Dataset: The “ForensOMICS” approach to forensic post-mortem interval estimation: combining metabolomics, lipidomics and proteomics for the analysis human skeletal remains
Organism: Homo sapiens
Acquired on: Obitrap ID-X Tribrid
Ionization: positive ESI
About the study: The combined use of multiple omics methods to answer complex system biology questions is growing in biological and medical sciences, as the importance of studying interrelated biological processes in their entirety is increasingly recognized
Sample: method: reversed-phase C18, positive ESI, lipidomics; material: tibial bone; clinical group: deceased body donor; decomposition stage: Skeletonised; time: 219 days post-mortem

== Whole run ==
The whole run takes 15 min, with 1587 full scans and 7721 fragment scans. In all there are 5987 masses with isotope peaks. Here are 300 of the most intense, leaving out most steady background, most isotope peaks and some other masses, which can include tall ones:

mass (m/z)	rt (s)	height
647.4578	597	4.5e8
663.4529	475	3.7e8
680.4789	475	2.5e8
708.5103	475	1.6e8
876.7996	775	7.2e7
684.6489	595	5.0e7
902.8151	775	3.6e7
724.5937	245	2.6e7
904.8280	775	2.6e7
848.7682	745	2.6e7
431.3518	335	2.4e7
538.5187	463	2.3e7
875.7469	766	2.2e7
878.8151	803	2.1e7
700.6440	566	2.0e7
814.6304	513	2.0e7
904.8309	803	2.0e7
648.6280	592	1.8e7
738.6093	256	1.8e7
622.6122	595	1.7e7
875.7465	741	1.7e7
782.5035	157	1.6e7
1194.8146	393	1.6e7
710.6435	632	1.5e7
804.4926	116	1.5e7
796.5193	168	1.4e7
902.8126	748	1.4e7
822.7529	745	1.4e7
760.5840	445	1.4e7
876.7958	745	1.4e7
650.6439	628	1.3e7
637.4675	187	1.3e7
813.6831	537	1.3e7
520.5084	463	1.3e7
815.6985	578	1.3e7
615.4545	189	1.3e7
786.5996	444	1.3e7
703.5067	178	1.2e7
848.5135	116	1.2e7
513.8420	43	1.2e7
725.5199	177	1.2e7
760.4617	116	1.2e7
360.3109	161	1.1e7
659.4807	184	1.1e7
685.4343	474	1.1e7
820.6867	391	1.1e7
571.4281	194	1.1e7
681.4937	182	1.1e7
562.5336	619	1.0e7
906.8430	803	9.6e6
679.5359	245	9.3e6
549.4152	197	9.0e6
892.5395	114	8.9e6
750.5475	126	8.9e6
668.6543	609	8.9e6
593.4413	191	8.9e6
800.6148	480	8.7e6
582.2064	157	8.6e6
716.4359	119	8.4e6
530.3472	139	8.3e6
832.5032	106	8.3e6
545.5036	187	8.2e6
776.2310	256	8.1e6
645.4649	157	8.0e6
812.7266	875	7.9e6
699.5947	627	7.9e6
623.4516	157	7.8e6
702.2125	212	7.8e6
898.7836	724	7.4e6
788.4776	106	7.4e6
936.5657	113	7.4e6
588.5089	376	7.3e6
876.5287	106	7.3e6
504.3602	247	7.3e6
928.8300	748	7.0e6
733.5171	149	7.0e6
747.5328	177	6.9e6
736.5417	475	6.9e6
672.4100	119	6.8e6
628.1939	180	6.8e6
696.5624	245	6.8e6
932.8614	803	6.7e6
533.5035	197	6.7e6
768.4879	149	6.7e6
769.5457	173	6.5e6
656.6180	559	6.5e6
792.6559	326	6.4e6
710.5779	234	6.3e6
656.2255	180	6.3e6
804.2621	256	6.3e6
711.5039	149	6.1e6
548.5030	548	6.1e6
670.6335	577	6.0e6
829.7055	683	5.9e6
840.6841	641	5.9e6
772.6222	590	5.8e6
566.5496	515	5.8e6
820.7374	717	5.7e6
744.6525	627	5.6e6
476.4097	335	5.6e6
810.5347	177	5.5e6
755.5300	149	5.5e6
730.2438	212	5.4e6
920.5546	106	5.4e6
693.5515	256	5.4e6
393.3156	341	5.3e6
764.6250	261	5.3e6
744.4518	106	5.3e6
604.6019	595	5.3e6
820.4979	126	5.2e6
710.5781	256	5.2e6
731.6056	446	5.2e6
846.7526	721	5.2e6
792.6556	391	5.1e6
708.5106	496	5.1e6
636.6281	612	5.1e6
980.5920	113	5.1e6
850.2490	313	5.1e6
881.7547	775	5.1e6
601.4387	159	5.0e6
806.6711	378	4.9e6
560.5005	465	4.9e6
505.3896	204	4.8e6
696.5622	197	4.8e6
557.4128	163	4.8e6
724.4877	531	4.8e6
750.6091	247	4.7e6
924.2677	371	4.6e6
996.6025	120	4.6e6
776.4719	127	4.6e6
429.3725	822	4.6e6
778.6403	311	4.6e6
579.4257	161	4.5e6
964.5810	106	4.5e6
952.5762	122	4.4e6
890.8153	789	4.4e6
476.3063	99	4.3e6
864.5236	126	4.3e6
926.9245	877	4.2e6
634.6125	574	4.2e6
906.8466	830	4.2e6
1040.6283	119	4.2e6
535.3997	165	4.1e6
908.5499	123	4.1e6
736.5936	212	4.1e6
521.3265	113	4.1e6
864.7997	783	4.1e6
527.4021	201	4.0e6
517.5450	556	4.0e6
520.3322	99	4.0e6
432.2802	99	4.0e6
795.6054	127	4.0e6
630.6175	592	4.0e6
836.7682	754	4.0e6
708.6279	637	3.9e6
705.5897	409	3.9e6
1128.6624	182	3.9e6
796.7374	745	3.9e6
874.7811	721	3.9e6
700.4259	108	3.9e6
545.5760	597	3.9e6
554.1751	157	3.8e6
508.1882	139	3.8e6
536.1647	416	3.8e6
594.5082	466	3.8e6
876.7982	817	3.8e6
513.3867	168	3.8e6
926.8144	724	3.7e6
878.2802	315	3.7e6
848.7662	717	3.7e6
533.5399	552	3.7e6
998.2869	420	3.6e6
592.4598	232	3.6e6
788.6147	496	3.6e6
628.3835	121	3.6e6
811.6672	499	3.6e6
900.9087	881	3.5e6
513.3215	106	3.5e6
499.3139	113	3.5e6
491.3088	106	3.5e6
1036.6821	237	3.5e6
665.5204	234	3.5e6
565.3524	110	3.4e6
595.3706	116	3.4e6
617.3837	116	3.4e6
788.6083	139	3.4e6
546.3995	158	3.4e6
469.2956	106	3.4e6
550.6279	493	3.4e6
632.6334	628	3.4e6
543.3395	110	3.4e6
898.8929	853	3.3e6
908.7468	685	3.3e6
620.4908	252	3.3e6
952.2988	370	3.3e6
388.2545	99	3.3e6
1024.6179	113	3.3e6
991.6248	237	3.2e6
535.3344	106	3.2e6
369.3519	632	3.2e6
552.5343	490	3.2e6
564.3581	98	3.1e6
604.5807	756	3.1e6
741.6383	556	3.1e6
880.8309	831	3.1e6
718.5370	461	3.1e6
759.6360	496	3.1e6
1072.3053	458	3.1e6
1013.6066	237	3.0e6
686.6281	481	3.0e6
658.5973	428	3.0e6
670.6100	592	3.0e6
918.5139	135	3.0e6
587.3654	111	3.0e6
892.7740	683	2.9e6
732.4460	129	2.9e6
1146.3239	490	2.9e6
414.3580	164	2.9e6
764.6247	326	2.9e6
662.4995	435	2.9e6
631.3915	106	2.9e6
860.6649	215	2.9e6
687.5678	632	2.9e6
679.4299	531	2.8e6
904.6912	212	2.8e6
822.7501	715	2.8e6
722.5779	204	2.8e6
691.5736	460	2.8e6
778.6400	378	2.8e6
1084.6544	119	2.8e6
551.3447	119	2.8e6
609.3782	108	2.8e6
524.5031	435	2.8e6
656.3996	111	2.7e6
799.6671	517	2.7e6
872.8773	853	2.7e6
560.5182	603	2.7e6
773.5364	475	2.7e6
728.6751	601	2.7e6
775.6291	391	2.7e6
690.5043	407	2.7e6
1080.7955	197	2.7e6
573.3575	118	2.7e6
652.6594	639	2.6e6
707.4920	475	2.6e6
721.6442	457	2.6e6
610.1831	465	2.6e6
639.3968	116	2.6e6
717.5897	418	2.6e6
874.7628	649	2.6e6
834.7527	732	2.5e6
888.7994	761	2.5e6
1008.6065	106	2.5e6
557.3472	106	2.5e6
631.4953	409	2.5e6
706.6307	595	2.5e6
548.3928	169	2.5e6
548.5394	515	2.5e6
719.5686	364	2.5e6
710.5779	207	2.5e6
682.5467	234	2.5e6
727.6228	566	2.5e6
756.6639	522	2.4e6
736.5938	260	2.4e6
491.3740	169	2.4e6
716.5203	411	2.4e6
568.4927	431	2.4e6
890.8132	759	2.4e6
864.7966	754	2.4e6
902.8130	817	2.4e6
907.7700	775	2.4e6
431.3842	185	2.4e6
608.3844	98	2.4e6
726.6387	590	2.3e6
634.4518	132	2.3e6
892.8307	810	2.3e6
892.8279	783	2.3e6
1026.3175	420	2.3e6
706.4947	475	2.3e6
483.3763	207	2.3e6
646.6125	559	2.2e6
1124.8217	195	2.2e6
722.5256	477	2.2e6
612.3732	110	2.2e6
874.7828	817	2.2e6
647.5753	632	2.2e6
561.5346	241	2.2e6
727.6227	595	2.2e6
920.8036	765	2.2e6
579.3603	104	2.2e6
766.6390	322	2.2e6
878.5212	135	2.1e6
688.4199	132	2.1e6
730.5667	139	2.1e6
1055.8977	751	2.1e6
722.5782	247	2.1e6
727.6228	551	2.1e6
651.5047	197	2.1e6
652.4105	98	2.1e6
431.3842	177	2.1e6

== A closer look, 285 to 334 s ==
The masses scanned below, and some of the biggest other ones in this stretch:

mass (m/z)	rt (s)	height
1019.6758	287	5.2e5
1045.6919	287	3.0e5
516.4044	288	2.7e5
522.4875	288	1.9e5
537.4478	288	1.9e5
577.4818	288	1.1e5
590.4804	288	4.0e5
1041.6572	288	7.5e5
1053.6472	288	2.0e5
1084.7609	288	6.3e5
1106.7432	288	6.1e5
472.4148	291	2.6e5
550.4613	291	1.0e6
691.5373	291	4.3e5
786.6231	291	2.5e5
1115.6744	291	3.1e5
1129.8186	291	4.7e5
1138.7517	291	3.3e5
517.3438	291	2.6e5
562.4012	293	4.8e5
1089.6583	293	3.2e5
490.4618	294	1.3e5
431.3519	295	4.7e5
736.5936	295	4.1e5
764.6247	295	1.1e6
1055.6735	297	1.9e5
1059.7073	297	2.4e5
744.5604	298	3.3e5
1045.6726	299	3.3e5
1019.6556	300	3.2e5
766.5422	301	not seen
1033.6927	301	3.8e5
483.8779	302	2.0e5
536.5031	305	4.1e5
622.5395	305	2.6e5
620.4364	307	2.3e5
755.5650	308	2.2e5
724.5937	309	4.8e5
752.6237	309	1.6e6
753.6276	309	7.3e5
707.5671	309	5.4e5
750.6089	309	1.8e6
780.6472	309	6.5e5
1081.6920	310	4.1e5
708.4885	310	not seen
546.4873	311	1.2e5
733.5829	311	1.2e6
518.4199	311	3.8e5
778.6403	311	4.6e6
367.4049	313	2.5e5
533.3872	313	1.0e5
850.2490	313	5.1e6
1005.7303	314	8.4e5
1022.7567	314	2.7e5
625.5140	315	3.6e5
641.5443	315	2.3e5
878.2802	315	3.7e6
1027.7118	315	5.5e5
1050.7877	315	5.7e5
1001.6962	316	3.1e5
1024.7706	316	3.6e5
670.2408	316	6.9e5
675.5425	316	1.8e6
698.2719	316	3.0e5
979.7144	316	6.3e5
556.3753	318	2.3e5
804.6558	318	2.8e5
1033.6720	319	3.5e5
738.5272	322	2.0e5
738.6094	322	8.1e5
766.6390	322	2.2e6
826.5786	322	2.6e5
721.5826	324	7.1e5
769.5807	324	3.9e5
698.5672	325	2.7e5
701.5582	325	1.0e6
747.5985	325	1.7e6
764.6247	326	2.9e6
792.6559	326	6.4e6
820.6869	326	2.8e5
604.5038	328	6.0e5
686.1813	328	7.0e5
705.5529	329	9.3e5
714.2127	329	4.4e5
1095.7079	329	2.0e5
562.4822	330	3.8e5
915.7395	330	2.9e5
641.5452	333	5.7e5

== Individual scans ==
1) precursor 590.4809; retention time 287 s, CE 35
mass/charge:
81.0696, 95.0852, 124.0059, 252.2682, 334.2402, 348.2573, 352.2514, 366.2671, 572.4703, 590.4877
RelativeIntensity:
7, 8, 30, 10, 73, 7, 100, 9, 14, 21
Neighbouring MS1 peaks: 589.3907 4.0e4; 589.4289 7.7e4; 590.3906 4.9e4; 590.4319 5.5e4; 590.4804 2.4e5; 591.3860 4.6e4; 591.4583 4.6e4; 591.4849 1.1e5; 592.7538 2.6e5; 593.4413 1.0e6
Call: C33H68NO5S+; most likely C33H67NO5S as [M+H]+. No structure assigned. Likely class: Fatty Acyls.
Candidates for C33H67NO5S [M+H]+, with the chance of each: 2-(hexadecanoylamino)-3-hydroxyheptadecane-1-sulfonic acid, CCCCCCCCCCCCCCCC(=O)NC(CS(=O)(=O)O)C(O)CCCCCCCCCCCCCC 0.46; CC(C)CCCCCCCCCCCCC(=O)NC(CS(=O)(=O)O)C(O)CCCCCCCCCCCC(C)C (in silico) 0.04; not listed 0.50
Peaks: 572.4703 C33H66NO4S+ loss of H2O; 366.2671 C18H40NO4S+; 352.2514 C17H38NO4S+; 334.2402 C17H36NO3S+; 252.2682 C17H34N+; 124.0059 C2H6NO3S+; 95.0852 C7H11+; 81.0696 C6H9+

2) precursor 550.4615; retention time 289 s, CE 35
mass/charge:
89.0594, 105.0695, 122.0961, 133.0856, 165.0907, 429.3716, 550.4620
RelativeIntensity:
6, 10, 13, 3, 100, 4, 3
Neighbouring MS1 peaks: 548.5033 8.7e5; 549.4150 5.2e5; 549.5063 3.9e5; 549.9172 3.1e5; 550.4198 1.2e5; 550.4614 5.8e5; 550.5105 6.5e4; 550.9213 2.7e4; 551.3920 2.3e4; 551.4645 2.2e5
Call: Ion formula probably C37H60NO2+.
Peaks: 550.4620 precursor; 165.0907 C10H13O2+; 122.0961 C8H12N+; 105.0695 C8H9+

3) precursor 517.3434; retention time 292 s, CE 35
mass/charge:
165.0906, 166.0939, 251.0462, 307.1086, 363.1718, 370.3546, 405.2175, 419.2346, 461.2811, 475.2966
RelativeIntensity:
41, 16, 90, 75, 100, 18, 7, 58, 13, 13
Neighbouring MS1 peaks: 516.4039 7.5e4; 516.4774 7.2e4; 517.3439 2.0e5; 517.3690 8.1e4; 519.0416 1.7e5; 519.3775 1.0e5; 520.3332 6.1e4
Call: Ion formula probably C31H50O4P+.
Candidates for C31H49O4P [M+H]+, with the chance of each: CC(C)OP(=O)(Oc1ccc(C(C)(C)C)cc1C(C)(C)C)Oc1ccc(C(C)(C)C)cc1C(C)(C)C (in silico) 0.12; not listed 0.88
Peaks: 475.2966 C28H44O4P+ loss of C3H6; 461.2811 C27H42O4P+ loss of C4H8; 419.2346 C24H36O4P+ loss of C7H14; 405.2175 C23H34O4P+; 363.1718 C20H28O4P+; 307.1086 C16H20O4P+; 251.0462 C12H12O4P+

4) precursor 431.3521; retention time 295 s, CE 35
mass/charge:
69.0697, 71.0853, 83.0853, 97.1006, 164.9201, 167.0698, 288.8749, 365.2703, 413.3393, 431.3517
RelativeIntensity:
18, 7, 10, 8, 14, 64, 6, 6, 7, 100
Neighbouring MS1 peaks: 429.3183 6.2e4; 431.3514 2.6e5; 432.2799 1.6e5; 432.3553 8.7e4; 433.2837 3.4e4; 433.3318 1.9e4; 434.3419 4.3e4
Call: Composition C28H47O3+; not identified further. A better scan would help confirm this.
Candidates for C28H46O3 [M+H]+, with the chance of each: CC(=CCC1=C(O)C(C)=C(C)C(=O)C1=O)CCCC(C)CCCC(C)CCCC(C)C 0.11; CC1=C(C)C2=C(CCC(C)(CCCC(C)CCCC(C)CCCC(C)C)O2)C(=O)C1=O 0.05; COC1=C(CC=C(C)CCCC(C)CCCC(C)CCCC(C)C)C(=O)C(C)=CC1=O 0.03; Cc1c(O)cc2c(c1C=O)OC(C)(CCCC(C)CCCC(C)CCCC(C)C)CC2 0.03; COC1=CC(=O)C(C)=C(CC=C(C)CCCC(C)CCCC(C)CCCC(C)C)C1=O (in silico) 0.03; not listed 0.75
Peaks: 431.3517 precursor; 413.3393 C28H45O2+ loss of H2O; 167.0698 C9H11O3+; 97.1006 C7H13+; 83.0853 C6H11+; 71.0853 C5H11+; 69.0697 C5H9+

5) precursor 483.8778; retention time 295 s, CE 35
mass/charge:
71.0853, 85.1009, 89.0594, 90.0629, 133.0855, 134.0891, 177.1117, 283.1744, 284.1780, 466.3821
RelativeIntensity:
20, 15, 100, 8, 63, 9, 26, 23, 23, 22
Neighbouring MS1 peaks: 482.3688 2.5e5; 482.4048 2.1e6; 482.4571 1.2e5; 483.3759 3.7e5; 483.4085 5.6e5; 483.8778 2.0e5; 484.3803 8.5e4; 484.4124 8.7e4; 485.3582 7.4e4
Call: Fragments with one fitting formula: 89.0594 C4H9O2+, 85.1009 C6H13+, 71.0853 C5H11+. Possible markers: 89.0594 (polyethylene glycol unit). The spectrum may be mixed.

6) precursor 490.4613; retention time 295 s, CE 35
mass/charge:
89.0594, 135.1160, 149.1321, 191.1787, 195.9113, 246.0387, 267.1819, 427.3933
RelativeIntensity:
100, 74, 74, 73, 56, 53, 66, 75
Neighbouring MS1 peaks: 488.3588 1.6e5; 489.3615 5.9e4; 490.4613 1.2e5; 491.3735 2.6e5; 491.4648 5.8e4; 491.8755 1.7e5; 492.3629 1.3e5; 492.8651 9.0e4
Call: Ion formula probably C32H60NO2+.
Candidates for C32H56O2 [M+NH4]+, with the chance of each: CCOC(C)(C)CCCC(C)C1CCC2(C)C3CCC4C(C)(C)C(O)CCC45CC35CCC12C 0.11; not listed 0.89
Peaks: 427.3933 C30H51O+; 191.1787 C14H23+; 149.1321 C11H17+; 135.1160 C10H15+

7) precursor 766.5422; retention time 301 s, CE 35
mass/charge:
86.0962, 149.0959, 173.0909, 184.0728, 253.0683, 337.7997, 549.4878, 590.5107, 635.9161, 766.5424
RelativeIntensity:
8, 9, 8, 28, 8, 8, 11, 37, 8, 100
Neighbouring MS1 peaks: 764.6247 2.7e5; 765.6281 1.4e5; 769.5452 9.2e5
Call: Losses from the precursor: C6H8O6 to 590.5107. Fragments with one fitting formula: 173.0909 C7H13N2O3+, 149.0959 C10H13O+, 86.0962 C5H12N+.

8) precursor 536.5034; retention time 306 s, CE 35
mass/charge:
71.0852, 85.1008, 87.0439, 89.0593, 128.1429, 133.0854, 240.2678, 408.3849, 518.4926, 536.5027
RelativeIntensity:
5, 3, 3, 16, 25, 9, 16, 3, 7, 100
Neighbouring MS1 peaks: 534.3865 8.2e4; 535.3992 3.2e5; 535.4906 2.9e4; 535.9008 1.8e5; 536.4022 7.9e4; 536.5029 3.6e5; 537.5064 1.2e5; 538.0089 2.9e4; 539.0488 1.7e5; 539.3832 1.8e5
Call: Ion formula probably C34H66NO3+. This spectrum alone may not be enough to confirm it.
Peaks: 536.5027 precursor; 518.4926 C34H64NO2+ loss of H2O; 240.2678 C16H34N+; 128.1429 C8H18N+; 87.0439 C4H7O2+; 85.1008 C6H13+; 71.0852 C5H11+

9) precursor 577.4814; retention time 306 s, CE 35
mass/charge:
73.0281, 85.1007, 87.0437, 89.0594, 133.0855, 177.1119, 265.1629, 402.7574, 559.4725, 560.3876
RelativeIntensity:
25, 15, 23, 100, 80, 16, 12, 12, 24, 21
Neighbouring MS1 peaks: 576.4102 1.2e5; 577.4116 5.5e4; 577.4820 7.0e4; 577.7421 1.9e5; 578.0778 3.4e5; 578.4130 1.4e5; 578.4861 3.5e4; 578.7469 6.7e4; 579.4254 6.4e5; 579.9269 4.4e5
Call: Ion formula probably C36H65O5+. A better scan would help confirm this. The spectrum may be mixed.
Peaks: 559.4725 C36H63O4+ loss of H2O; 87.0437 C4H7O2+; 85.1007 C6H13+; 73.0281 C3H5O2+

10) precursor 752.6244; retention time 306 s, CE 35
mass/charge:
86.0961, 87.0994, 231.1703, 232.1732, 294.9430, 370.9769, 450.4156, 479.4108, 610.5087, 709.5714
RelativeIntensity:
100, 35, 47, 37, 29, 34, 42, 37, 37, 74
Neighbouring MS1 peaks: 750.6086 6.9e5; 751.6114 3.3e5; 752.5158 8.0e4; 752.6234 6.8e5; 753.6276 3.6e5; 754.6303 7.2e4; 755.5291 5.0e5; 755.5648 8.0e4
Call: Fragments with one fitting formula: 86.0961 C5H12N+. Possible markers: 86.0961 (leucine or isoleucine immonium).

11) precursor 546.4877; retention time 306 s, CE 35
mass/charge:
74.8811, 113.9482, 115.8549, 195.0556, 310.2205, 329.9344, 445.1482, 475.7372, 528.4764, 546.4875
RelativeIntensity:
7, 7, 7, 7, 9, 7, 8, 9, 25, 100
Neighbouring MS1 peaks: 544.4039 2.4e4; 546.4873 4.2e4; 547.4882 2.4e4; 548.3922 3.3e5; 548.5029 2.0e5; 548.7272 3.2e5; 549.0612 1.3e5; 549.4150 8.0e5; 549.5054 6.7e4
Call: Ion formula probably C35H64NO3+.

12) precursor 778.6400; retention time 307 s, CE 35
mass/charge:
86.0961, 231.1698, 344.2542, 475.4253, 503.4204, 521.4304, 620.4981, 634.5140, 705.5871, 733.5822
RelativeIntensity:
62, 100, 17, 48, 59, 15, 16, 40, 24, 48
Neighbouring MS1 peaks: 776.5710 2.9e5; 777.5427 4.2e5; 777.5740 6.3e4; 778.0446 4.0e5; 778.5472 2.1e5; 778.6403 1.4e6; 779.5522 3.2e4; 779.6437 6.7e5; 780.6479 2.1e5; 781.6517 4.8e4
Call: Losses from the precursor: C2H7N to 733.5822. Fragments with one fitting formula: 86.0961 C5H12N+. Possible markers: 86.0961 (leucine or isoleucine immonium).

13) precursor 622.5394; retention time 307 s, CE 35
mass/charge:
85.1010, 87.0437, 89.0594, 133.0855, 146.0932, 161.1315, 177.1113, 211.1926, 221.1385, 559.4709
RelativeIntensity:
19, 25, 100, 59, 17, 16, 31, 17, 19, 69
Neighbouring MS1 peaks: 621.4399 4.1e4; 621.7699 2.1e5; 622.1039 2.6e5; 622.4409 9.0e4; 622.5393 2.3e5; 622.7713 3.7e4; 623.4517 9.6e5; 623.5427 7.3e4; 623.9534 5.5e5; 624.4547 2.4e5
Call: Fragments with one fitting formula: 161.1315 C12H17+, 89.0594 C4H9O2+, 87.0437 C4H7O2+, 85.1010 C6H13+. Possible markers: 89.0594 (polyethylene glycol unit). The spectrum may be mixed.

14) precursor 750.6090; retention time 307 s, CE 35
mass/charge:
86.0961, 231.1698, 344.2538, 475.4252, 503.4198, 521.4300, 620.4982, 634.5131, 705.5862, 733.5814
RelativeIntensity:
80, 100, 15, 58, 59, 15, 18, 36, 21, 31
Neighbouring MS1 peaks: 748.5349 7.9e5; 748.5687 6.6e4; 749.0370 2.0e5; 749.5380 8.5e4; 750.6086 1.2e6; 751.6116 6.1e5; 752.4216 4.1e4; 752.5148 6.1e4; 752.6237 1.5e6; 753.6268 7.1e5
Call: Losses from the precursor: NH3 to 733.5814, CH3NO to 705.5862. Fragments with one fitting formula: 86.0961 C5H12N+. Possible markers: 86.0961 (leucine or isoleucine immonium).

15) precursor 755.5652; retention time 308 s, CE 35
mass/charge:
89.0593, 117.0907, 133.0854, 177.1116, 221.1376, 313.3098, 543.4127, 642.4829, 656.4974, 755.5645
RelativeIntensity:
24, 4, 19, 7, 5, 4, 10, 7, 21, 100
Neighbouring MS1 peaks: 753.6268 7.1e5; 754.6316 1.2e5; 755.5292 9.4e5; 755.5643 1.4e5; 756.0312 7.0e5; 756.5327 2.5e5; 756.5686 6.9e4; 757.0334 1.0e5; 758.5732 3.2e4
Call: Fragments with one fitting formula: 117.0907 C6H13O2+, 89.0593 C4H9O2+. Possible markers: 89.0593 (polyethylene glycol unit). The spectrum may be mixed.

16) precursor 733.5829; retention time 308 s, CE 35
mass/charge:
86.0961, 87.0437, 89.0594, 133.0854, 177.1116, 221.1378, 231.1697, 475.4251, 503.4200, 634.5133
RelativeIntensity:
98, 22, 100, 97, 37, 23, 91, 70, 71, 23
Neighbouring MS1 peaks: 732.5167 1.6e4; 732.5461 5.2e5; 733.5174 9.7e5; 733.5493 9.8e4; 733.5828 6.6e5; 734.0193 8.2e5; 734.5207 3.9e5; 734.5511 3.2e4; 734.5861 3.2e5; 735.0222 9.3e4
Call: Fragments with one fitting formula: 89.0594 C4H9O2+, 87.0437 C4H7O2+, 86.0961 C5H12N+. Possible markers: 89.0594 (polyethylene glycol unit), 86.0961 (leucine or isoleucine immonium). The spectrum may be mixed.

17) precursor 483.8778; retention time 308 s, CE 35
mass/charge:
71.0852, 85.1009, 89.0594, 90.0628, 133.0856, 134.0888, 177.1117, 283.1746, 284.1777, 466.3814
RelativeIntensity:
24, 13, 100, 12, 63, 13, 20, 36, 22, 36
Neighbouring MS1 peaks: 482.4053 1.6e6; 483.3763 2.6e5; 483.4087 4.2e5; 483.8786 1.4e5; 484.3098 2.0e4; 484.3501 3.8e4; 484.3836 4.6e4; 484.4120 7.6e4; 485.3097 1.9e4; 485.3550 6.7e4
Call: Fragments with one fitting formula: 89.0594 C4H9O2+, 85.1009 C6H13+, 71.0852 C5H11+. Possible markers: 89.0594 (polyethylene glycol unit). The spectrum may be mixed.

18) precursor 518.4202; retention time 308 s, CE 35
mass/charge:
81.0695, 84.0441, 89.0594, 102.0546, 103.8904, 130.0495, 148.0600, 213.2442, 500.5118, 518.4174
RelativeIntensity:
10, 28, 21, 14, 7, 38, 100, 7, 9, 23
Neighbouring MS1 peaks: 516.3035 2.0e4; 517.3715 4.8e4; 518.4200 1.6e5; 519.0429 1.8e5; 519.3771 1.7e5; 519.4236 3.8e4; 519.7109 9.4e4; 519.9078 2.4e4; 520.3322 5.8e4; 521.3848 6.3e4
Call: Tentatively CC(C)CCCC(C)C1CCC2C3CCC4CC(NC(CCC(=O)O)C(=O)O)CCC4(C)C3CCC12C (C32H55NO4, [M+H]+). The spectrum may be mixed.
Candidates for C32H55NO4 [M+H]+, with the chance of each: CC(C)CCCC(C)C1CCC2C3CCC4CC(NC(CCC(=O)O)C(=O)O)CCC4(C)C3CCC12C 0.61; not listed 0.39
Peaks: 518.4174 precursor; 148.0600 C5H10NO4+; 130.0495 C5H8NO3+; 102.0546 C4H8NO2+; 84.0441 C4H6NO+; 81.0695 C6H9+

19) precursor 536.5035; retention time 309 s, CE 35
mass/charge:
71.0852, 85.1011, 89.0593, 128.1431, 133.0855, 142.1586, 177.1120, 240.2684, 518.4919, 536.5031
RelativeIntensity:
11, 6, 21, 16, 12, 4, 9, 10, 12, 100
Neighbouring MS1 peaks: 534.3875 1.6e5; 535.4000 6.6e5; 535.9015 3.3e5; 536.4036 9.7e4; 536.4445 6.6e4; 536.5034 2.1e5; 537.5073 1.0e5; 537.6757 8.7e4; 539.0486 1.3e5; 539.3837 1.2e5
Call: Ion formula probably C34H66NO3+. This spectrum alone may not be enough to confirm it. The spectrum may be mixed.
Peaks: 536.5031 precursor; 518.4919 C34H64NO2+ loss of H2O; 240.2684 C16H34N+; 142.1586 C9H20N+; 128.1431 C8H18N+; 85.1011 C6H13+; 71.0852 C5H11+

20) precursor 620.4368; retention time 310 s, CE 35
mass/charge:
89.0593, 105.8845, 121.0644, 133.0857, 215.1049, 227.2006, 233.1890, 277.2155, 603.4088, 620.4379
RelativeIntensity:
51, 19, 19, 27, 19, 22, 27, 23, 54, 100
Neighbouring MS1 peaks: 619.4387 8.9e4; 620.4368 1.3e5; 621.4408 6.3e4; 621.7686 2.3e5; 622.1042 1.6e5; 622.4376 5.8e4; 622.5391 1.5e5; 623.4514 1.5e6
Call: Ion formula probably C32H62NO10+.
Peaks: 620.4379 precursor; 603.4088 C32H59O10+ loss of NH3; 277.2155 C18H29O2+; 233.1890 C16H25O+; 227.2006 C14H27O2+; 121.0644 C8H9O+; 89.0593 C4H9O2+

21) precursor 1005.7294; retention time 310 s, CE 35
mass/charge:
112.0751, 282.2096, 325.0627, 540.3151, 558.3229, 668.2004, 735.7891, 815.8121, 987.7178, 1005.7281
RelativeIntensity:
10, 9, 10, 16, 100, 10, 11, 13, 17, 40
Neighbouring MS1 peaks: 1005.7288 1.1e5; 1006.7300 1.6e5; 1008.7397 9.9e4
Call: Losses from the precursor: H2O to 987.7178. Fragments with one fitting formula: 112.0751 C6H10NO+.

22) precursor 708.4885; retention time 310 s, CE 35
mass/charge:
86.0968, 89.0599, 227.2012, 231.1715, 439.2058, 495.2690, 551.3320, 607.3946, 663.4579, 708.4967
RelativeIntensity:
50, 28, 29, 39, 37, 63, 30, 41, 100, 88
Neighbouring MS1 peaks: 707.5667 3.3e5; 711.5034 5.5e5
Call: Fragments with one fitting formula: 89.0599 C4H9O2+, 86.0968 C5H12N+. Possible markers: 89.0599 (polyethylene glycol unit), 86.0968 (leucine or isoleucine immonium).

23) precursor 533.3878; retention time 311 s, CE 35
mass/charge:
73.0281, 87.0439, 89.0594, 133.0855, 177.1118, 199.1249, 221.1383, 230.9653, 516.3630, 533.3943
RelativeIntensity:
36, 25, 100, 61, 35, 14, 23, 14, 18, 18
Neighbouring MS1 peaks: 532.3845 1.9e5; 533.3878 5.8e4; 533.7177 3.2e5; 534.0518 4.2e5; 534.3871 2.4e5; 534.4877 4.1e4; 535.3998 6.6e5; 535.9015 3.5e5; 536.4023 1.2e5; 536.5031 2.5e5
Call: Fragments with one fitting formula: 89.0594 C4H9O2+, 87.0439 C4H7O2+, 73.0281 C3H5O2+. Possible markers: 89.0594 (polyethylene glycol unit). The spectrum may be mixed.

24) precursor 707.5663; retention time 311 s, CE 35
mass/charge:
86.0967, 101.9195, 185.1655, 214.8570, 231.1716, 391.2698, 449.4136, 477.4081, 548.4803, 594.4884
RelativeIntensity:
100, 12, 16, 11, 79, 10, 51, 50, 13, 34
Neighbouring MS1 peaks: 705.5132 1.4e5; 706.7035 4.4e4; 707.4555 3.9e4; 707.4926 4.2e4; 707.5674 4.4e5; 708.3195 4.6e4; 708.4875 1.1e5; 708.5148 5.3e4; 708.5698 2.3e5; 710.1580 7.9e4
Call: Ion formula probably C40H75N4O6+. This ion alone may not settle the call.
Peaks: 594.4884 C39H64NO3+; 548.4803 C38H62NO+; 391.2698 C21H35N4O3+; 231.1716 C14H21N3+•; 86.0967 C5H12N+

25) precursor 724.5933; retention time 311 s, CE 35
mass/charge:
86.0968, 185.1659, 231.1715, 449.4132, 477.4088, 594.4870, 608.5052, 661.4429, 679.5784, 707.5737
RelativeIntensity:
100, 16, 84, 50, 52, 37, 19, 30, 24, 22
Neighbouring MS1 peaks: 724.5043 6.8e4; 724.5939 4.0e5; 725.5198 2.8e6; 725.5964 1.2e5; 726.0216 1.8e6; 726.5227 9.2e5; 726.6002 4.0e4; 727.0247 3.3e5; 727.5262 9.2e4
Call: C40H78N5O6+; most likely C40H74N4O6 as [M+NH4]+. No structure assigned.
Candidates for C40H74N4O6 [M+NH4]+, with the chance of each: CC(C)CCCCCCCCCCCC1CC(=O)NC(CC(C)C)C(=O)NC(CC(C)C)C(=O)NC(CC(C)C)C(=O)NC(C(C)C)C(=O)O1 (in silico) 0.07; CCCCCCCCCCCCCCC1CC(=O)NC(CC(C)C)C(=O)NC(CC(C)C)C(=O)NC(CC(C)C)C(=O)NC(C(C)C)C(=O)O1 (in silico) 0.03; not listed 0.90
Peaks: 231.1715 C14H21N3+•; 86.0968 C5H12N+

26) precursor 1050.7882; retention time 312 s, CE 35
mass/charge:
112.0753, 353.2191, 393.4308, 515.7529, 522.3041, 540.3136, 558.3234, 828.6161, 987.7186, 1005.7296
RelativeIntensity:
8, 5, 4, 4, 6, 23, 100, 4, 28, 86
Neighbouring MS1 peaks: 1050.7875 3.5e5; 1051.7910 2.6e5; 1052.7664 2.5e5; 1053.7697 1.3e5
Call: Losses from the precursor: C2H7N to 1005.7296. Fragments with one fitting formula: 112.0753 C6H10NO+.

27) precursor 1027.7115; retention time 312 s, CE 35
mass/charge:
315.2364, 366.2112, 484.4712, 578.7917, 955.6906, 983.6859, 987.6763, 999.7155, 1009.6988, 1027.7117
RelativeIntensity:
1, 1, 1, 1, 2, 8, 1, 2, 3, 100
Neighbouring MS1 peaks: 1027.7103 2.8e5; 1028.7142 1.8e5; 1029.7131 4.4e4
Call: Losses from the precursor: H2O to 1009.6988, CO to 999.7155.

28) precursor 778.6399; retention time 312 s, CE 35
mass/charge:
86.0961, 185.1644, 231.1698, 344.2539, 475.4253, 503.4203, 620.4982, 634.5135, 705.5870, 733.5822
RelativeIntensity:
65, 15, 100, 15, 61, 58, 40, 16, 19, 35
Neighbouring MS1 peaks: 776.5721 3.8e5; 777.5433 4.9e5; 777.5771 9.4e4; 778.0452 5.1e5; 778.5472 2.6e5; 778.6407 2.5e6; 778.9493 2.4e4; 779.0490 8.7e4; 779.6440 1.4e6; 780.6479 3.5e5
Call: Losses from the precursor: C2H7N to 733.5822. Fragments with one fitting formula: 86.0961 C5H12N+. Possible markers: 86.0961 (leucine or isoleucine immonium).

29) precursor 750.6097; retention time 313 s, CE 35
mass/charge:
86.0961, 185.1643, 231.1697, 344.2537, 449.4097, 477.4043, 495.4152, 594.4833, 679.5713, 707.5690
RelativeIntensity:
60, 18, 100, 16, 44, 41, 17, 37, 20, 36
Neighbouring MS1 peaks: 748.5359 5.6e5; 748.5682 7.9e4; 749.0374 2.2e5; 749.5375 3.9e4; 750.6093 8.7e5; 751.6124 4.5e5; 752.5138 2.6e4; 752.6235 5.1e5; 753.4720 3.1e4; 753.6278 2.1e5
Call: Fragments with one fitting formula: 86.0961 C5H12N+. Possible markers: 86.0961 (leucine or isoleucine immonium).

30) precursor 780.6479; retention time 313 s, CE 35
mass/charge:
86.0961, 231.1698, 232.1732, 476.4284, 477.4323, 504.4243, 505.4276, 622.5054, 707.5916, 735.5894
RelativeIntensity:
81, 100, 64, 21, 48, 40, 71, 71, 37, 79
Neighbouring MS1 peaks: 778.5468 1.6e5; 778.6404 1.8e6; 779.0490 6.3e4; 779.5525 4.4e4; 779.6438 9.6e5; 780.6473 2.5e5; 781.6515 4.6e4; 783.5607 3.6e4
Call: Losses from the precursor: C2H7N to 735.5894. Fragments with one fitting formula: 86.0961 C5H12N+.

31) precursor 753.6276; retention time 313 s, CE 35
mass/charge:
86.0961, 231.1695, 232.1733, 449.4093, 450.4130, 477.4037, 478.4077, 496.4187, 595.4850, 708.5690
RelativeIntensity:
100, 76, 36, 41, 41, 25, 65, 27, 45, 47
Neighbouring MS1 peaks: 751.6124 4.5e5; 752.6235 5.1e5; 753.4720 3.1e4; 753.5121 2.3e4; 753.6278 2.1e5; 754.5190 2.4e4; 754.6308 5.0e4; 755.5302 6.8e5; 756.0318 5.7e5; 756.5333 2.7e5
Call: Losses from the precursor: C2H7N to 708.5690. Fragments with one fitting formula: 86.0961 C5H12N+. Possible markers: 86.0961 (leucine or isoleucine immonium).

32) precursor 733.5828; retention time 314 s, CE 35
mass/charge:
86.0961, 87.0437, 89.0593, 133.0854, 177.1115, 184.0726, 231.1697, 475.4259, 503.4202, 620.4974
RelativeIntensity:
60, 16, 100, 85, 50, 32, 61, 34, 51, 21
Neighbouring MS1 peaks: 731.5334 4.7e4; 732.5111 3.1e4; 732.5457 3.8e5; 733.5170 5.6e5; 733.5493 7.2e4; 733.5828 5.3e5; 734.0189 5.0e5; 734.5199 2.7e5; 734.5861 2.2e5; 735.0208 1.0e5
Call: Fragments with one fitting formula: 89.0593 C4H9O2+, 87.0437 C4H7O2+, 86.0961 C5H12N+. Possible markers: 89.0593 (polyethylene glycol unit). The spectrum may be mixed.

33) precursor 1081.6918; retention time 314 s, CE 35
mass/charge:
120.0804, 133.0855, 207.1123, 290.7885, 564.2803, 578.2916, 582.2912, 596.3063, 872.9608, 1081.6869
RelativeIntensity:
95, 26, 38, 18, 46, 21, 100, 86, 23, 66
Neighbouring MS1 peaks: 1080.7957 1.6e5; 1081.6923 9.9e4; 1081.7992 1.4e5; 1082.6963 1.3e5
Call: Fragments with one fitting formula: 120.0804 C8H10N+. Possible markers: 120.0804 (phenylalanine immonium). The spectrum may be mixed.

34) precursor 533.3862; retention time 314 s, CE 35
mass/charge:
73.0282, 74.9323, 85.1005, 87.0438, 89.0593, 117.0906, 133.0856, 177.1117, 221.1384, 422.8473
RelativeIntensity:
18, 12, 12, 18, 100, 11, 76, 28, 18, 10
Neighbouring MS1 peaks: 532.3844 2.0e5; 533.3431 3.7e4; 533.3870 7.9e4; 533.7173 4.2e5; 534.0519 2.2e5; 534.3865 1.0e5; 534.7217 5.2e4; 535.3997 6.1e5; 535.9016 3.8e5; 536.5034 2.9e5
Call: Fragments with one fitting formula: 117.0906 C6H13O2+, 89.0593 C4H9O2+, 87.0438 C4H7O2+, 85.1005 C6H13+, 73.0282 C3H5O2+. Possible markers: 89.0593 (polyethylene glycol unit). The spectrum may be mixed.

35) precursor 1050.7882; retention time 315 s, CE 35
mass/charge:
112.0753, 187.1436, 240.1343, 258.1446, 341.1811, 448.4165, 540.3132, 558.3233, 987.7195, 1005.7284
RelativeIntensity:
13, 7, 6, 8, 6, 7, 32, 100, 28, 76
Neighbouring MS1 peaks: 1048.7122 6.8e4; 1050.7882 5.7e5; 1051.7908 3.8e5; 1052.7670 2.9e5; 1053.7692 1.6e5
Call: Losses from the precursor: C2H7N to 1005.7284. Fragments with one fitting formula: 112.0753 C6H10NO+.

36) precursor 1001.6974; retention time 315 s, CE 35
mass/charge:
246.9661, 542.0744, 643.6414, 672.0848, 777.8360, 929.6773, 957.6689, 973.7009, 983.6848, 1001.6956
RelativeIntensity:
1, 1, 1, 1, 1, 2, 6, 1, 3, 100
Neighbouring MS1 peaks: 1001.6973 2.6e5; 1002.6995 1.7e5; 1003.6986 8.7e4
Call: Losses from the precursor: H2O to 983.6848, CO to 973.7009.

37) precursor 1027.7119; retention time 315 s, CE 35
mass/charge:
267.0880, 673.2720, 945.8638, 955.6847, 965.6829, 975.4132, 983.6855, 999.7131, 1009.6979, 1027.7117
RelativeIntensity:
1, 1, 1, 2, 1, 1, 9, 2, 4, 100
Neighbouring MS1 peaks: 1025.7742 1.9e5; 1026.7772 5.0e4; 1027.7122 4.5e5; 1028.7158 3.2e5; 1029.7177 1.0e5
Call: Losses from the precursor: H2O to 1009.6979, CO to 999.7131.

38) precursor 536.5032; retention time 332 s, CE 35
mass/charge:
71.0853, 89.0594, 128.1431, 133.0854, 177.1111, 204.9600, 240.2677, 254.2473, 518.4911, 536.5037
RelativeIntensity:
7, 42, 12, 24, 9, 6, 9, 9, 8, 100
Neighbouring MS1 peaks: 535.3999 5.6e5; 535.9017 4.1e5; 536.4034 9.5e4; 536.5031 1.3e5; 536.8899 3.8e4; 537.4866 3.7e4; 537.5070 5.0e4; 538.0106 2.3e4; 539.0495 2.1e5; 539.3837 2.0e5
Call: Ion formula probably C34H66NO3+. This spectrum alone may not be enough to confirm it. The spectrum may be mixed.
Peaks: 536.5037 precursor; 518.4911 C34H64NO2+ loss of H2O; 254.2473 C16H32NO+; 240.2677 C16H34N+; 128.1431 C8H18N+; 71.0853 C5H11+

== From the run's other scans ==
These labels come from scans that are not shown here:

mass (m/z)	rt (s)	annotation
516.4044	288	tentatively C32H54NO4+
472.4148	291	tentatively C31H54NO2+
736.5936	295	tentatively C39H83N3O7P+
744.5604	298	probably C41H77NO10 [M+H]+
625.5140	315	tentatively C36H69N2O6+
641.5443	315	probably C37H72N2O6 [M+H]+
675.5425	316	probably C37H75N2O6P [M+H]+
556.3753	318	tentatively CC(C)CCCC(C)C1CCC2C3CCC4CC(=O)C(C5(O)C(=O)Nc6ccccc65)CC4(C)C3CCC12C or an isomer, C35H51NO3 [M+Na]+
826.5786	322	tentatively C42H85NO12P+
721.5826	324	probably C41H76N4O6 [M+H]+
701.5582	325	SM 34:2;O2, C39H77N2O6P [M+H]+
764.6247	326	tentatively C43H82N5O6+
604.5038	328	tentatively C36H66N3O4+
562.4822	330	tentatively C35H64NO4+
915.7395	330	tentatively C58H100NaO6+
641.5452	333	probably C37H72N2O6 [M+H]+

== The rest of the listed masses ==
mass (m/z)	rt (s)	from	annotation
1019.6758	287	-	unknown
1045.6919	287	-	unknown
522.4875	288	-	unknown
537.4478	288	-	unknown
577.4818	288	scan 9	tentatively C36H65O5+ (the spectrum may be mixed)
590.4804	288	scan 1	probably C33H67NO5S [M+H]+
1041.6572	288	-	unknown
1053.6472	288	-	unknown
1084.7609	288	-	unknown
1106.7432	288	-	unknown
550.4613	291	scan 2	tentatively C37H60NO2+
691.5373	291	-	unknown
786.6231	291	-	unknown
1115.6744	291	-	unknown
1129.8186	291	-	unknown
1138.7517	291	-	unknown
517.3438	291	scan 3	tentatively C31H50O4P+
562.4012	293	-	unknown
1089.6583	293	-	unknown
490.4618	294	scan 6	tentatively C32H60NO2+
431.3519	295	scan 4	probably C28H47O3+
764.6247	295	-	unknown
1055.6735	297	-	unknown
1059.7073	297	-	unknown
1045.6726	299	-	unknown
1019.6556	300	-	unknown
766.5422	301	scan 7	unknown
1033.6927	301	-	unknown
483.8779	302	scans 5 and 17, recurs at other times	unknown (perhaps background, or a peak's tail)
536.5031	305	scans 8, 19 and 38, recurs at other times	tentatively C34H66NO3+ (perhaps background, or a peak's tail)
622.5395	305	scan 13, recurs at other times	unknown (perhaps background, or a peak's tail)
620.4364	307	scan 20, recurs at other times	tentatively C32H62NO10+ (perhaps background, or a peak's tail)
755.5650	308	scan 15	unknown
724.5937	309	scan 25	probably C40H74N4O6 [M+NH4]+
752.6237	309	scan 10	unknown
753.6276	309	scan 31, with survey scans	probably an isotope peak of 752.6237
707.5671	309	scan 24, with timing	probably [M+H]+ of the molecule that gives 724.5937 (C40H74N4O6)
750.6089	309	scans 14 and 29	unknown
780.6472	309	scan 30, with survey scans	probably an isotope peak of 778.6403
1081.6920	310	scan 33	unknown
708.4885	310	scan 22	unknown
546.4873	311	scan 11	tentatively C35H64NO3+
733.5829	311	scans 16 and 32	unknown
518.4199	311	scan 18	tentatively CC(C)CCCC(C)C1CCC2C3CCC4CC(NC(CCC(=O)O)C(=O)O)CCC4(C)C3CCC12C, C32H55NO4 [M+H]+ (the spectrum may be mixed)
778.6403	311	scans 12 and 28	unknown
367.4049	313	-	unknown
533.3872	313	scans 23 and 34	unknown
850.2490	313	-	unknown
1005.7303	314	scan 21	unknown
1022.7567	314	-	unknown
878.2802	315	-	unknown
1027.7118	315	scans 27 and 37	unknown
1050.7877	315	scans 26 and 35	unknown
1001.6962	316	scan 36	unknown
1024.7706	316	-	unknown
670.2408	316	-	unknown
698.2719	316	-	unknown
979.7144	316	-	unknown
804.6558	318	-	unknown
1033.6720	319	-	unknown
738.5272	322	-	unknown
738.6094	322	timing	probably [M+NH4]+ of the molecule that gives 721.5826 (C41H76N4O6)
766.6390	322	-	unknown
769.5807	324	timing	probably [M+Na]+ of the molecule that gives 764.6247 (tentatively C43H78N4O6)
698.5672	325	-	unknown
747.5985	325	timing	probably [M+H]+ of the molecule that gives 764.6247 (tentatively C43H78N4O6)
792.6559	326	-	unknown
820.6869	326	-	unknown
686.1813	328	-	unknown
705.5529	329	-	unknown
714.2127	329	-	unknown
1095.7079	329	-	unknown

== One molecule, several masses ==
- At 309 s, 2 masses probably come from one molecule, C40H74N4O6: 724.5937 [M+NH4]+ and 707.5671 [M+H]+.
- At 324 s, 2 masses probably come from one molecule, C41H76N4O6: 721.5826 [M+H]+ and 738.6094 [M+NH4]+.
- At 326 s, 3 masses probably come from one molecule, C43H78N4O6: 764.6247 [M+NH4]+, 747.5985 [M+H]+ and 769.5807 [M+Na]+.